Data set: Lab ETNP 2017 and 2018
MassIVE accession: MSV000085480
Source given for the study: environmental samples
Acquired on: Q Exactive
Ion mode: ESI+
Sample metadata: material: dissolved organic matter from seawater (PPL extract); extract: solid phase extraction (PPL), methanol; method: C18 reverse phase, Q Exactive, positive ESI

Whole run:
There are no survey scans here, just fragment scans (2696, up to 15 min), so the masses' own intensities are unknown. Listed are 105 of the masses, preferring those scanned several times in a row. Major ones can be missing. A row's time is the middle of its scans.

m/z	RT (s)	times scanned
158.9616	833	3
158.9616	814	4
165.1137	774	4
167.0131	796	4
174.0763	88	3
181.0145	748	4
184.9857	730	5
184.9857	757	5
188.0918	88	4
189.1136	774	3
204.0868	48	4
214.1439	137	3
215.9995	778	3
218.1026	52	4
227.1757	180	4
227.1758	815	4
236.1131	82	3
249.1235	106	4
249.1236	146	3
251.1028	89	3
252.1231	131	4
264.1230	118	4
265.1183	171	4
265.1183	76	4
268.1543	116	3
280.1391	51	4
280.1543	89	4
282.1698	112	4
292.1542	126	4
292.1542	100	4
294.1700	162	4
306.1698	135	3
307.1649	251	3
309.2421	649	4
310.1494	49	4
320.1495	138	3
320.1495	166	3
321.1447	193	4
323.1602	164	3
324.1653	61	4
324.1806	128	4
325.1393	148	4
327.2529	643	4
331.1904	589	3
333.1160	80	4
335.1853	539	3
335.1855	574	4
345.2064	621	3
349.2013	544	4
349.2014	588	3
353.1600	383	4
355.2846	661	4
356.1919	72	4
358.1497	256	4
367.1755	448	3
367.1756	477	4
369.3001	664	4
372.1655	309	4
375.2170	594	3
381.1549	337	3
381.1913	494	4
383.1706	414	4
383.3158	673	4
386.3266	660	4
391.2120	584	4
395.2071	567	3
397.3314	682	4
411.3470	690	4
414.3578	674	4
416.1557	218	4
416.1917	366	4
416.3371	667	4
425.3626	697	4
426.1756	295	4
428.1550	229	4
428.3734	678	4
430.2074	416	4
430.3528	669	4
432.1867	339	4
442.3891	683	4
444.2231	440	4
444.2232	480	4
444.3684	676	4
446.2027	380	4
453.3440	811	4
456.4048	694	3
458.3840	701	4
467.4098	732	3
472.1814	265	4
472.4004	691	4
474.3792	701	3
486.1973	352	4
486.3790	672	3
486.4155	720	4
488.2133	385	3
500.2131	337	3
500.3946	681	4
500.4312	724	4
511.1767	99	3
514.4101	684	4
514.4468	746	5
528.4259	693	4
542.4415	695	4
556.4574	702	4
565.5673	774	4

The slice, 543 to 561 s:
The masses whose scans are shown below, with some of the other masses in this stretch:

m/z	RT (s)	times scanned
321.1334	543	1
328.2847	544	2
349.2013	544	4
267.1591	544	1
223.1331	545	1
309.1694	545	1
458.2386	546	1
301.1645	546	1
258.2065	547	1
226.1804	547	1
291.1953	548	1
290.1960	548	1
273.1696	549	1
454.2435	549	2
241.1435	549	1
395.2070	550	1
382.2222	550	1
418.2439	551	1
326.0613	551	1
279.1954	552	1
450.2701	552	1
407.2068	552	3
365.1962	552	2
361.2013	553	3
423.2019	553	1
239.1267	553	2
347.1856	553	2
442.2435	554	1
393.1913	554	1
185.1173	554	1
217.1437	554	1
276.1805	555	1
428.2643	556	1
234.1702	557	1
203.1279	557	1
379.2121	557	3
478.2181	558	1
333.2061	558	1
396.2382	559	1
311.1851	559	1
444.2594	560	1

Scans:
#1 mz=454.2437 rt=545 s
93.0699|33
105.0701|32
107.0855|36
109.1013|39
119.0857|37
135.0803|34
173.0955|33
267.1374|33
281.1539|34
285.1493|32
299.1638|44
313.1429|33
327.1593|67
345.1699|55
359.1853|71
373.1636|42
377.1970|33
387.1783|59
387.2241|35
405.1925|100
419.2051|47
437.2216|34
Ion formula C23H36NO8+; adduct and structure open.
Annotated peaks: m/z 93.0699 C7H9+; m/z 105.0701 C8H9+; m/z 107.0855 C8H11+; m/z 109.1013 C8H13+; m/z 119.0857 C9H11+; m/z 135.0803 C9H11O+; m/z 173.0955 C12H13O+; m/z 327.1593 C20H23O4+; m/z 345.1699 C20H25O5+; m/z 359.1853 C21H27O5+; m/z 373.1636 C21H25O6+; m/z 377.1970 C21H29O6+ loss of C2H7NO2; m/z 387.2241 C19H33NO7+•; m/z 405.1925 C22H29O7+; m/z 419.2051 C23H31O7+ loss of H2O + NH3

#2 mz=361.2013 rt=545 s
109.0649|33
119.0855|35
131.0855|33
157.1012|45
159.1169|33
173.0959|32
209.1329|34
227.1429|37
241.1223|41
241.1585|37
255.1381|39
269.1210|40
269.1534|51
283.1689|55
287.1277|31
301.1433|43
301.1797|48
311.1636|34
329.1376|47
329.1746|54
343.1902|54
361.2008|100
Ion formula C21H29O5+; adduct and structure open.
Annotated peaks: m/z 109.0649 C7H9O+; m/z 119.0855 C9H11+; m/z 131.0855 C10H11+; m/z 157.1012 C12H13+; m/z 159.1169 C12H15+; m/z 173.0959 C12H13O+; m/z 209.1329 C16H17+; m/z 227.1429 C16H19O+; m/z 241.1223 C16H17O2+; m/z 241.1585 C17H21O+; m/z 255.1381 C17H19O2+; m/z 269.1534 C18H21O2+ loss of C3H8O3; m/z 283.1689 C19H23O2+ loss of C2H6O3; m/z 287.1277 C17H19O4+ loss of C4H10O; m/z 301.1433 C18H21O4+ loss of C3H8O; m/z 301.1797 C19H25O3+ loss of C2H4O2; m/z 311.1636 C20H23O3+; m/z 329.1746 C20H25O4+ loss of CH4O; m/z 343.1902 C21H27O4+ loss of H2O; m/z 361.2008 C21H29O5+ precursor

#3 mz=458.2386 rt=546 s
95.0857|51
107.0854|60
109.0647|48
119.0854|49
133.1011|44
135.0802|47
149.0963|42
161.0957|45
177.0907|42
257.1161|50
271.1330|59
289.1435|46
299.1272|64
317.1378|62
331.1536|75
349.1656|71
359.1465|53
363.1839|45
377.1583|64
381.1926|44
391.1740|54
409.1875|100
Likely formula C22H32O9 ([M+NH4]+, ion C22H36NO9+).
Annotated peaks: m/z 95.0857 C7H11+; m/z 107.0854 C8H11+; m/z 109.0647 C7H9O+; m/z 119.0854 C9H11+; m/z 133.1011 C10H13+; m/z 135.0802 C9H11O+; m/z 149.0963 C10H13O+; m/z 161.0957 C11H13O+; m/z 177.0907 C11H13O2+; m/z 331.1536 C19H23O5+; m/z 349.1656 C19H25O6+; m/z 377.1583 C20H25O7+; m/z 391.1740 C21H27O7+

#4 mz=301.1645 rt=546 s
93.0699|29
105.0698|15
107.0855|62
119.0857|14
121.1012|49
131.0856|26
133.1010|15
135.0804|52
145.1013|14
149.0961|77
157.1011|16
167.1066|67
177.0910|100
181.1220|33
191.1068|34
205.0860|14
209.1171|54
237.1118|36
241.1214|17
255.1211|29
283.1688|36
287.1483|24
Tentative composition C15H25O6+.
Annotated peaks: m/z 93.0699 C7H9+; m/z 105.0698 C8H9+; m/z 107.0855 C8H11+; m/z 119.0857 C9H11+; m/z 121.1012 C9H13+; m/z 131.0856 C10H11+; m/z 133.1010 C10H13+; m/z 135.0804 C9H11O+; m/z 145.1013 C11H13+; m/z 149.0961 C10H13O+; m/z 157.1011 C12H13+; m/z 167.1066 C10H15O2+; m/z 181.1220 C11H17O2+; m/z 191.1068 C12H15O2+; m/z 205.0860 C12H13O3+; m/z 209.1171 C12H17O3+ loss of C3H8O3; m/z 237.1118 C13H17O4+; m/z 287.1483 C14H23O6+ loss of CH2

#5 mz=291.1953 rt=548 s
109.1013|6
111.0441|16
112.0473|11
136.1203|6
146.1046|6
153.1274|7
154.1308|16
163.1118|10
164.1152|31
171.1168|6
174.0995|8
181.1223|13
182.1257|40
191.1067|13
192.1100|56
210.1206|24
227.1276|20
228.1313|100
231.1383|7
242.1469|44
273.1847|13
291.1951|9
Ion formula C18H27O3+; adduct and structure open. A better scan would help confirm this. Some main peaks are unassigned, so the spectrum may be mixed.

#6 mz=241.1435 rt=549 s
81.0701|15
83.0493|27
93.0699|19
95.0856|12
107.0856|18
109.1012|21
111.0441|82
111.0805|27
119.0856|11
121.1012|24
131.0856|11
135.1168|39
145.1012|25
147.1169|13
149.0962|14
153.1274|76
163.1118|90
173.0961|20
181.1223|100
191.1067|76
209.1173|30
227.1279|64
Likely formula C13H20O4 ([M+H]+, ion C13H21O4+).
Possible structures for C13H20O4 [M+H]+ (probability): methyl 7-(3-hydroxy-5-oxocyclopenten-1-yl)heptanoate, COC(=O)CCCCCCC1=CC(O)CC1=O 0.09; methyl 7-(2,5-dioxocyclopentyl)heptanoate, COC(=O)CCCCCCC1C(=O)CCC1=O 0.09; methyl 7-(2-methyl-5-oxo-2H-furan-4-yl)heptanoate, COC(=O)CCCCCCC1=CC(C)OC1=O 0.04; methyl 7-(4-hydroxy-5-oxocyclopenten-1-yl)heptanoate, COC(=O)CCCCCCC1=CCC(O)C1=O 0.04; none of these 0.74
Annotated peaks: m/z 81.0701 C6H9+; m/z 83.0493 C5H7O+; m/z 93.0699 C7H9+; m/z 95.0856 C7H11+; m/z 107.0856 C8H11+; m/z 109.1012 C8H13+; m/z 111.0441 C6H7O2+; m/z 111.0805 C7H11O+; m/z 119.0856 C9H11+; m/z 121.1012 C9H13+; m/z 131.0856 C10H11+; m/z 135.1168 C10H15+; m/z 145.1012 C11H13+; m/z 147.1169 C11H15+ loss of C2H6O4; m/z 149.0962 C10H13O+ loss of C3H8O3; m/z 153.1274 C10H17O+ loss of C3H4O3; m/z 163.1118 C11H15O+ loss of C2H6O3; m/z 173.0961 C12H13O+; m/z 181.1223 C11H17O2+ loss of C2H4O2; m/z 191.1067 C12H15O2+; m/z 209.1173 C12H17O3+ loss of CH4O; m/z 227.1279 C12H19O4+ loss of CH2

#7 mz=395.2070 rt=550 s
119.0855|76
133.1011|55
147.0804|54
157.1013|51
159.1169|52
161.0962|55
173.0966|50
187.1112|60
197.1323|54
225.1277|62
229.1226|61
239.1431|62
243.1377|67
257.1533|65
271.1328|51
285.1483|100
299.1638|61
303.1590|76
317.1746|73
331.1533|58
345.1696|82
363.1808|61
Likely formula C21H30O7 ([M+H]+, ion C21H31O7+).
Annotated peaks: m/z 119.0855 C9H11+; m/z 133.1011 C10H13+; m/z 147.0804 C10H11O+; m/z 157.1013 C12H13+; m/z 159.1169 C12H15+; m/z 161.0962 C11H13O+; m/z 173.0966 C12H13O+; m/z 187.1112 C13H15O+; m/z 197.1323 C15H17+; m/z 229.1226 C15H17O2+; m/z 243.1377 C16H19O2+; m/z 257.1533 C17H21O2+; m/z 285.1483 C18H21O3+; m/z 299.1638 C19H23O3+; m/z 303.1590 C18H23O4+ loss of C3H8O3; m/z 317.1746 C19H25O4+ loss of C2H6O3; m/z 331.1533 C19H23O5+; m/z 345.1696 C20H25O5+; m/z 363.1808 C20H27O6+ loss of CH4O

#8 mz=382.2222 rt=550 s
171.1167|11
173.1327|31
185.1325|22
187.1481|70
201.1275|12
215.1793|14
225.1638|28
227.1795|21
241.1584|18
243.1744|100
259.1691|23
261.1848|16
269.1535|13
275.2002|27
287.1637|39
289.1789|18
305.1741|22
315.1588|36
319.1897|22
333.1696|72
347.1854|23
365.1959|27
Likely formula C20H28O6 ([M+NH4]+, ion C20H32NO6+).
Annotated peaks: m/z 171.1167 C13H15+; m/z 173.1327 C13H17+; m/z 185.1325 C14H17+; m/z 187.1481 C14H19+; m/z 201.1275 C14H17O+; m/z 215.1793 C16H23+; m/z 225.1638 C17H21+; m/z 227.1795 C17H23+; m/z 241.1584 C17H21O+; m/z 243.1744 C17H23O+; m/z 259.1691 C17H23O2+; m/z 261.1848 C17H25O2+; m/z 269.1535 C18H21O2+; m/z 275.2002 C18H27O2+; m/z 287.1637 C18H23O3+; m/z 289.1789 C18H25O3+ loss of C2H7NO3; m/z 305.1741 C18H25O4+ loss of C2H7NO2; m/z 315.1588 C19H23O4+; m/z 319.1897 C19H27O4+ loss of CH5NO2; m/z 333.1696 C19H25O5+; m/z 347.1854 C20H27O5+ loss of H2O + NH3; m/z 365.1959 C20H29O6+ loss of NH3

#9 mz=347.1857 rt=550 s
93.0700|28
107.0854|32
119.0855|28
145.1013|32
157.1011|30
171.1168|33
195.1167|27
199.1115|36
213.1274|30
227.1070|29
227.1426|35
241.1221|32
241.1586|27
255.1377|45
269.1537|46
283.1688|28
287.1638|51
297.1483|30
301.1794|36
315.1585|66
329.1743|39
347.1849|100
Ion formula C20H27O5+; adduct and structure open.
Annotated peaks: m/z 93.0700 C7H9+; m/z 107.0854 C8H11+; m/z 119.0855 C9H11+; m/z 145.1013 C11H13+; m/z 157.1011 C12H13+; m/z 171.1168 C13H15+; m/z 195.1167 C15H15+; m/z 199.1115 C14H15O+; m/z 213.1274 C15H17O+; m/z 227.1070 C15H15O2+; m/z 227.1426 C16H19O+; m/z 241.1221 C16H17O2+; m/z 241.1586 C17H21O+; m/z 255.1377 C17H19O2+ loss of C3H8O3; m/z 269.1537 C18H21O2+ loss of C2H6O3; m/z 283.1688 C19H23O2+ loss of CH2O2 + H2O; m/z 287.1638 C18H23O3+ loss of C2H4O2; m/z 297.1483 C19H21O3+; m/z 301.1794 C19H25O3+ loss of CH2O2; m/z 315.1585 C19H23O4+ loss of CH4O; m/z 329.1743 C20H25O4+ loss of H2O; m/z 347.1849 C20H27O5+ precursor

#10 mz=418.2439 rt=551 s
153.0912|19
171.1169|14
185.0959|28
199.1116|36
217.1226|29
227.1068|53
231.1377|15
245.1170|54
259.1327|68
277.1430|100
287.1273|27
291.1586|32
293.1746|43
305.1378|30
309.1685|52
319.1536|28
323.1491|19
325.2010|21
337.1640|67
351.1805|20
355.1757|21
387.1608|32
Likely formula C20H32O8 ([M+NH4]+, ion C20H36NO8+).
Annotated peaks: m/z 153.0912 C9H13O2+; m/z 171.1169 C13H15+; m/z 185.0959 C13H13O+; m/z 199.1116 C14H15O+; m/z 217.1226 C14H17O2+; m/z 227.1068 C15H15O2+; m/z 287.1273 C17H19O4+; m/z 291.1586 C17H23O4+; m/z 293.1746 C17H25O4+; m/z 305.1378 C17H21O5+; m/z 309.1685 C17H25O5+; m/z 319.1536 C18H23O5+; m/z 323.1491 C17H23O6+; m/z 325.2010 C18H29O5+ loss of C2H7NO3; m/z 337.1640 C18H25O6+; m/z 351.1805 C19H27O6+; m/z 355.1757 C18H27O7+

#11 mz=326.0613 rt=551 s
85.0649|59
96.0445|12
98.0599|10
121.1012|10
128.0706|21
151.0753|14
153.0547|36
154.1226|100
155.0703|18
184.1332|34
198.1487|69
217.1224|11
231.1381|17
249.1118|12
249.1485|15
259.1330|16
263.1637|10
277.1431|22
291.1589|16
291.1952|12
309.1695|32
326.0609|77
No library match. No confident formula. Small ions: 128.0706 C6H10NO2+, 121.1012 C9H13+, 98.0599 C5H8NO+, 96.0445 C5H6NO+, 85.0649 C5H9O+.

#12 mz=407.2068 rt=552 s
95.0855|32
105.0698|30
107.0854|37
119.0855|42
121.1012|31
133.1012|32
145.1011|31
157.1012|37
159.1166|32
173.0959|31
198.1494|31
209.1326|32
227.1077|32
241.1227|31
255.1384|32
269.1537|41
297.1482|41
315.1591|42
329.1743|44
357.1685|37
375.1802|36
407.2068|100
Likely formula C22H30O7 ([M+H]+, ion C22H31O7+).
Annotated peaks: m/z 95.0855 C7H11+; m/z 105.0698 C8H9+; m/z 107.0854 C8H11+; m/z 119.0855 C9H11+; m/z 121.1012 C9H13+; m/z 133.1012 C10H13+; m/z 145.1011 C11H13+; m/z 157.1012 C12H13+; m/z 159.1166 C12H15+; m/z 173.0959 C12H13O+; m/z 209.1326 C16H17+; m/z 241.1227 C16H17O2+; m/z 255.1384 C17H19O2+; m/z 269.1537 C18H21O2+; m/z 297.1482 C19H21O3+; m/z 315.1591 C19H23O4+ loss of C3H8O3; m/z 329.1743 C20H25O4+ loss of C2H6O3; m/z 357.1685 C21H25O5+; m/z 375.1802 C21H27O6+ loss of CH4O; m/z 407.2068 C22H31O7+ precursor

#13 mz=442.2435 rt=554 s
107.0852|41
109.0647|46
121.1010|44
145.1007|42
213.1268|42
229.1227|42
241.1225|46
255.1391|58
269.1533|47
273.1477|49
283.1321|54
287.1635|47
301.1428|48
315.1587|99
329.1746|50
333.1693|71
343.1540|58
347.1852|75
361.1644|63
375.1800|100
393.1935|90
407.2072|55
Likely formula C22H32O8 ([M+NH4]+, ion C22H36NO8+).
Annotated peaks: m/z 107.0852 C8H11+; m/z 109.0647 C7H9O+; m/z 121.1010 C9H13+; m/z 145.1007 C11H13+; m/z 213.1268 C15H17O+; m/z 229.1227 C15H17O2+; m/z 241.1225 C16H17O2+; m/z 315.1587 C19H23O4+; m/z 329.1746 C20H25O4+; m/z 333.1693 C19H25O5+; m/z 343.1540 C20H23O5+; m/z 347.1852 C20H27O5+; m/z 361.1644 C20H25O6+; m/z 375.1800 C21H27O6+; m/z 407.2072 C22H31O7+ loss of H2O + NH3

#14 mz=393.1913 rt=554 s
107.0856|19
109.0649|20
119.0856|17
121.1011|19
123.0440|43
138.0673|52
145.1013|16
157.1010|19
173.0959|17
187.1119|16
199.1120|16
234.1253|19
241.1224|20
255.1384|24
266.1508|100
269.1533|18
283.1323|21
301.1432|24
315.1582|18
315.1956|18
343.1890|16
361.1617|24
Ion formula C21H29O7+; adduct and structure open.
Annotated peaks: m/z 107.0856 C8H11+; m/z 109.0649 C7H9O+; m/z 119.0856 C9H11+; m/z 121.1011 C9H13+; m/z 123.0440 C7H7O2+; m/z 138.0673 C8H10O2+•; m/z 145.1013 C11H13+; m/z 157.1010 C12H13+; m/z 173.0959 C12H13O+; m/z 187.1119 C13H15O+; m/z 199.1120 C14H15O+; m/z 234.1253 C14H18O3+•; m/z 241.1224 C16H17O2+; m/z 255.1384 C17H19O2+; m/z 266.1508 C15H22O4+•; m/z 269.1533 C18H21O2+; m/z 283.1323 C18H19O3+; m/z 301.1432 C18H21O4+ loss of C3H8O3; m/z 315.1582 C19H23O4+ loss of C2H6O3; m/z 315.1956 C20H27O3+ loss of CH2O4

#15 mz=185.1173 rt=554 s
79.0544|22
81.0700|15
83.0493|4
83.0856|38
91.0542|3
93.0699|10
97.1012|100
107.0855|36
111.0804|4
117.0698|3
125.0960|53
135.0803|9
[M+H-H2O]+ of C10H18O4; best candidate, uncertain: COC(=O)CCCCCCCC(=O)O.
Possible structures for C10H18O4 [M+H-H2O]+ (probability): COC(=O)CCCCCCCC(=O)O 0.60; Sebacic acid, O=C(O)CCCCCCCCC(=O)O 0.06; none of these 0.34
Annotated peaks: m/z 79.0544 C6H7+; m/z 81.0700 C6H9+; m/z 83.0493 C5H7O+; m/z 83.0856 C6H11+; m/z 93.0699 C7H9+ loss of C3H8O3; m/z 97.1012 C7H13+ loss of C3H4O3; m/z 107.0855 C8H11+ loss of C2H6O3; m/z 125.0960 C8H13O+ loss of C2H4O2; m/z 135.0803 C9H11O+

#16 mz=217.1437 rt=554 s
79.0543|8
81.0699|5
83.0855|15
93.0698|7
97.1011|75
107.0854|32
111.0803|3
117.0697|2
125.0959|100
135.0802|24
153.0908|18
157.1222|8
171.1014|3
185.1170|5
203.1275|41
[M+H]+ of C11H20O4, probably Dimethyl azelate, COC(=O)CCCCCCCC(=O)OC.
Possible structures for C11H20O4 [M+H]+ (probability): Dimethyl azelate, COC(=O)CCCCCCCC(=O)OC 0.71; 10-Methoxy-10-oxodecanoic acid, COC(=O)CCCCCCCCC(=O)O 0.04; none of these 0.25
Annotated peaks: m/z 79.0543 C6H7+; m/z 81.0699 C6H9+; m/z 83.0855 C6H11+; m/z 93.0698 C7H9+; m/z 97.1011 C7H13+; m/z 107.0854 C8H11+; m/z 125.0959 C8H13O+ loss of C3H8O3; m/z 135.0802 C9H11O+; m/z 153.0908 C9H13O2+; m/z 157.1222 C9H17O2+ from *CCCCCCCC(=O)OC; m/z 185.1170 C10H17O3+ loss of CH4O; m/z 203.1275 C10H19O4+ loss of CH2

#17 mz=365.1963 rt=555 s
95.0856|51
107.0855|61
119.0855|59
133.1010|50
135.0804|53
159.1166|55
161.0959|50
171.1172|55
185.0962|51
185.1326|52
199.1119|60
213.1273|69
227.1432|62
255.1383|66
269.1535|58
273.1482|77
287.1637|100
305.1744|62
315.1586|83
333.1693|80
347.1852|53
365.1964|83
Likely formula C20H28O6 ([M+H]+, ion C20H29O6+).
Annotated peaks: m/z 95.0856 C7H11+; m/z 107.0855 C8H11+; m/z 119.0855 C9H11+; m/z 133.1010 C10H13+; m/z 135.0804 C9H11O+; m/z 159.1166 C12H15+; m/z 161.0959 C11H13O+; m/z 171.1172 C13H15+; m/z 185.0962 C13H13O+; m/z 185.1326 C14H17+; m/z 199.1119 C14H15O+; m/z 213.1273 C15H17O+; m/z 227.1432 C16H19O+; m/z 255.1383 C17H19O2+; m/z 269.1535 C18H21O2+; m/z 273.1482 C17H21O3+ loss of C3H8O3; m/z 287.1637 C18H23O3+ loss of C2H6O3; m/z 305.1744 C18H25O4+ loss of C2H4O2; m/z 315.1586 C19H23O4+; m/z 333.1693 C19H25O5+ loss of CH4O; m/z 347.1852 C20H27O5+ loss of H2O; m/z 365.1964 C20H29O6+ precursor

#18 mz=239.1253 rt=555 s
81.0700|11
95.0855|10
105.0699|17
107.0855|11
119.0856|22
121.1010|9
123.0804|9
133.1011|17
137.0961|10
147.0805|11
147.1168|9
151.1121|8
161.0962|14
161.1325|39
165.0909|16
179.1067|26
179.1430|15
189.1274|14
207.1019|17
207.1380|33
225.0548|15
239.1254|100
Tentative composition C11H20NaO4+.
Annotated peaks: m/z 81.0700 C6H9+; m/z 95.0855 C7H11+; m/z 105.0699 C8H9+; m/z 107.0855 C8H11+; m/z 119.0856 C9H11+; m/z 121.1010 C9H13+; m/z 123.0804 C8H11O+; m/z 133.1011 C10H13+; m/z 137.0961 C9H13O+; m/z 147.0805 C10H11O+; m/z 147.1168 C11H15+; m/z 151.1121 C10H15O+; m/z 161.0962 C11H13O+; m/z 165.0909 C10H13O2+; m/z 179.1067 C11H15O2+; m/z 239.1254 C11H20NaO4+ precursor

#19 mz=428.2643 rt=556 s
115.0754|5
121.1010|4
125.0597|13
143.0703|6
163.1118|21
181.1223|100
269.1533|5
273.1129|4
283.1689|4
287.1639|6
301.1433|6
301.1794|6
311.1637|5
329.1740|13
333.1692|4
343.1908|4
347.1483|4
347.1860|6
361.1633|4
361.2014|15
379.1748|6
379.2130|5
Likely formula C22H34O7 ([M+NH4]+, ion C22H38NO7+).
Annotated peaks: m/z 115.0754 C6H11O2+; m/z 121.1010 C9H13+; m/z 125.0597 C7H9O2+; m/z 143.0703 C7H11O3+; m/z 163.1118 C11H15O+; m/z 181.1223 C11H17O2+; m/z 283.1689 C19H23O2+; m/z 301.1794 C19H25O3+; m/z 311.1637 C20H23O3+; m/z 329.1740 C20H25O4+; m/z 347.1860 C20H27O5+; m/z 361.2014 C21H29O5+; m/z 379.2130 C21H31O6+

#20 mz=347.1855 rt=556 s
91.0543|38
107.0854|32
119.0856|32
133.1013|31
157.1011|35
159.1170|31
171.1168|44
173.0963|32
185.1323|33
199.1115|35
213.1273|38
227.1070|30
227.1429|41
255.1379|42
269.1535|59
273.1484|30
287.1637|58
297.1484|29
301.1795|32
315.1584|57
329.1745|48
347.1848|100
Ion formula C20H27O5+; adduct and structure open.
Annotated peaks: m/z 91.0543 C7H7+; m/z 107.0854 C8H11+; m/z 119.0856 C9H11+; m/z 133.1013 C10H13+; m/z 157.1011 C12H13+; m/z 159.1170 C12H15+; m/z 171.1168 C13H15+; m/z 173.0963 C12H13O+; m/z 185.1323 C14H17+; m/z 199.1115 C14H15O+; m/z 213.1273 C15H17O+; m/z 227.1070 C15H15O2+; m/z 227.1429 C16H19O+; m/z 255.1379 C17H19O2+ loss of C3H8O3; m/z 269.1535 C18H21O2+ loss of C2H6O3; m/z 273.1484 C17H21O3+ loss of C3H6O2; m/z 287.1637 C18H23O3+ loss of C2H4O2; m/z 297.1484 C19H21O3+; m/z 301.1795 C19H25O3+ loss of CH2O2; m/z 315.1584 C19H23O4+ loss of CH4O; m/z 329.1745 C20H25O4+ loss of H2O; m/z 347.1848 C20H27O5+ precursor

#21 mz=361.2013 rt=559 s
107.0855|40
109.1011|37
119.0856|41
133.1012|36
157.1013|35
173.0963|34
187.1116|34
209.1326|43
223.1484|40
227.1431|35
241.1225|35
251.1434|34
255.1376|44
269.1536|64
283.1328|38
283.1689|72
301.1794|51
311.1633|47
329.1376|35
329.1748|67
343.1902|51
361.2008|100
Ion formula C21H29O5+; adduct and structure open.
Annotated peaks: m/z 107.0855 C8H11+; m/z 109.1011 C8H13+; m/z 119.0856 C9H11+; m/z 133.1012 C10H13+; m/z 157.1013 C12H13+; m/z 173.0963 C12H13O+; m/z 187.1116 C13H15O+; m/z 209.1326 C16H17+; m/z 223.1484 C17H19+; m/z 227.1431 C16H19O+; m/z 241.1225 C16H17O2+; m/z 251.1434 C18H19O+; m/z 255.1376 C17H19O2+; m/z 269.1536 C18H21O2+ loss of C3H8O3; m/z 283.1328 C18H19O3+; m/z 283.1689 C19H23O2+ loss of C2H6O3; m/z 301.1794 C19H25O3+ loss of C2H4O2; m/z 311.1633 C20H23O3+; m/z 329.1748 C20H25O4+ loss of CH4O; m/z 343.1902 C21H27O4+ loss of H2O; m/z 361.2008 C21H29O5+ precursor

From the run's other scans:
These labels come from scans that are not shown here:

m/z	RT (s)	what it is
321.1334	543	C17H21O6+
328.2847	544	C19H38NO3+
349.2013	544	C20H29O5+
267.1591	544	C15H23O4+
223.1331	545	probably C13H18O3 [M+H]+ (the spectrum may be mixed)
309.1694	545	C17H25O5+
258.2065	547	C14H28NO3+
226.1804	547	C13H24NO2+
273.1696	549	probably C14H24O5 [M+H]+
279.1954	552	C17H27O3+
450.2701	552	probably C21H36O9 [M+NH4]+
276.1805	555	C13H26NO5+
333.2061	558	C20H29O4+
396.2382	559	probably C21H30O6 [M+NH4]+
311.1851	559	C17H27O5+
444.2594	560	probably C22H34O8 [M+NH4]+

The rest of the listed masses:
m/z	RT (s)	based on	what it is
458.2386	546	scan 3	probably C22H32O9 [M+NH4]+
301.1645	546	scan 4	tentatively C15H25O6+
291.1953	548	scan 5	probably C18H27O3+ (the spectrum may be mixed)
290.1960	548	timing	probably [M+NH4]+ of the molecule that gives 273.1696 (C14H24O5)
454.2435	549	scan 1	C23H36NO8+
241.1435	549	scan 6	probably C13H20O4 [M+H]+
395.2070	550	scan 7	probably C21H30O7 [M+H]+
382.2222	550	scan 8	probably C20H28O6 [M+NH4]+
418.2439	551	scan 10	probably C20H32O8 [M+NH4]+
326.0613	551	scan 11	unknown
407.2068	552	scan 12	probably C22H30O7 [M+H]+
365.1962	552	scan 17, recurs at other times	probably C20H28O6 [M+H]+ (perhaps background, or a peak's tail)
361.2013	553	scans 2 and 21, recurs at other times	C21H29O5+ (perhaps background, or a peak's tail)
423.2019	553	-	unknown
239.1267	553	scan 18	tentatively C11H20NaO4+
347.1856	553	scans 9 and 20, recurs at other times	C20H27O5+ (perhaps background, or a peak's tail)
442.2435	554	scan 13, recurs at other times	probably C22H32O8 [M+NH4]+ (perhaps background, or a peak's tail)
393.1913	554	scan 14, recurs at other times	C21H29O7+ (perhaps background, or a peak's tail)
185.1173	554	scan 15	tentatively COC(=O)CCCCCCCC(=O)O, C10H18O4 [M+H-H2O]+
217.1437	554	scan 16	likely Dimethyl azelate, C11H20O4 [M+H]+
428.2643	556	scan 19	probably C22H34O7 [M+NH4]+
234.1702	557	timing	probably [M+NH4]+ of the molecule that gives 217.1437 (likely Dimethyl azelate)
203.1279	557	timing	probably [M+H]+ of the molecule that gives 185.1173 (tentatively COC(=O)CCCCCCCC(=O)O)
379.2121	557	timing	probably [M+H]+ of the molecule that gives 396.2382 (C21H30O6)
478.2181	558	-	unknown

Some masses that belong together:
- At 549 s, 2 masses probably come from one molecule, C14H24O5: 273.1696 [M+H]+ and 290.1960 [M+NH4]+.
- At 554 s, 2 masses probably come from one molecule, tentatively COC(=O)CCCCCCCC(=O)O (C10H18O4): 185.1173 [M+H-H2O]+ and 203.1279 [M+H]+.
- At 554 s, 2 masses probably come from one molecule, likely Dimethyl azelate (C11H20O4): 217.1437 [M+H]+ and 234.1702 [M+NH4]+.
- At 559 s, 2 masses probably come from one molecule, C21H30O6: 396.2382 [M+NH4]+ and 379.2121 [M+H]+.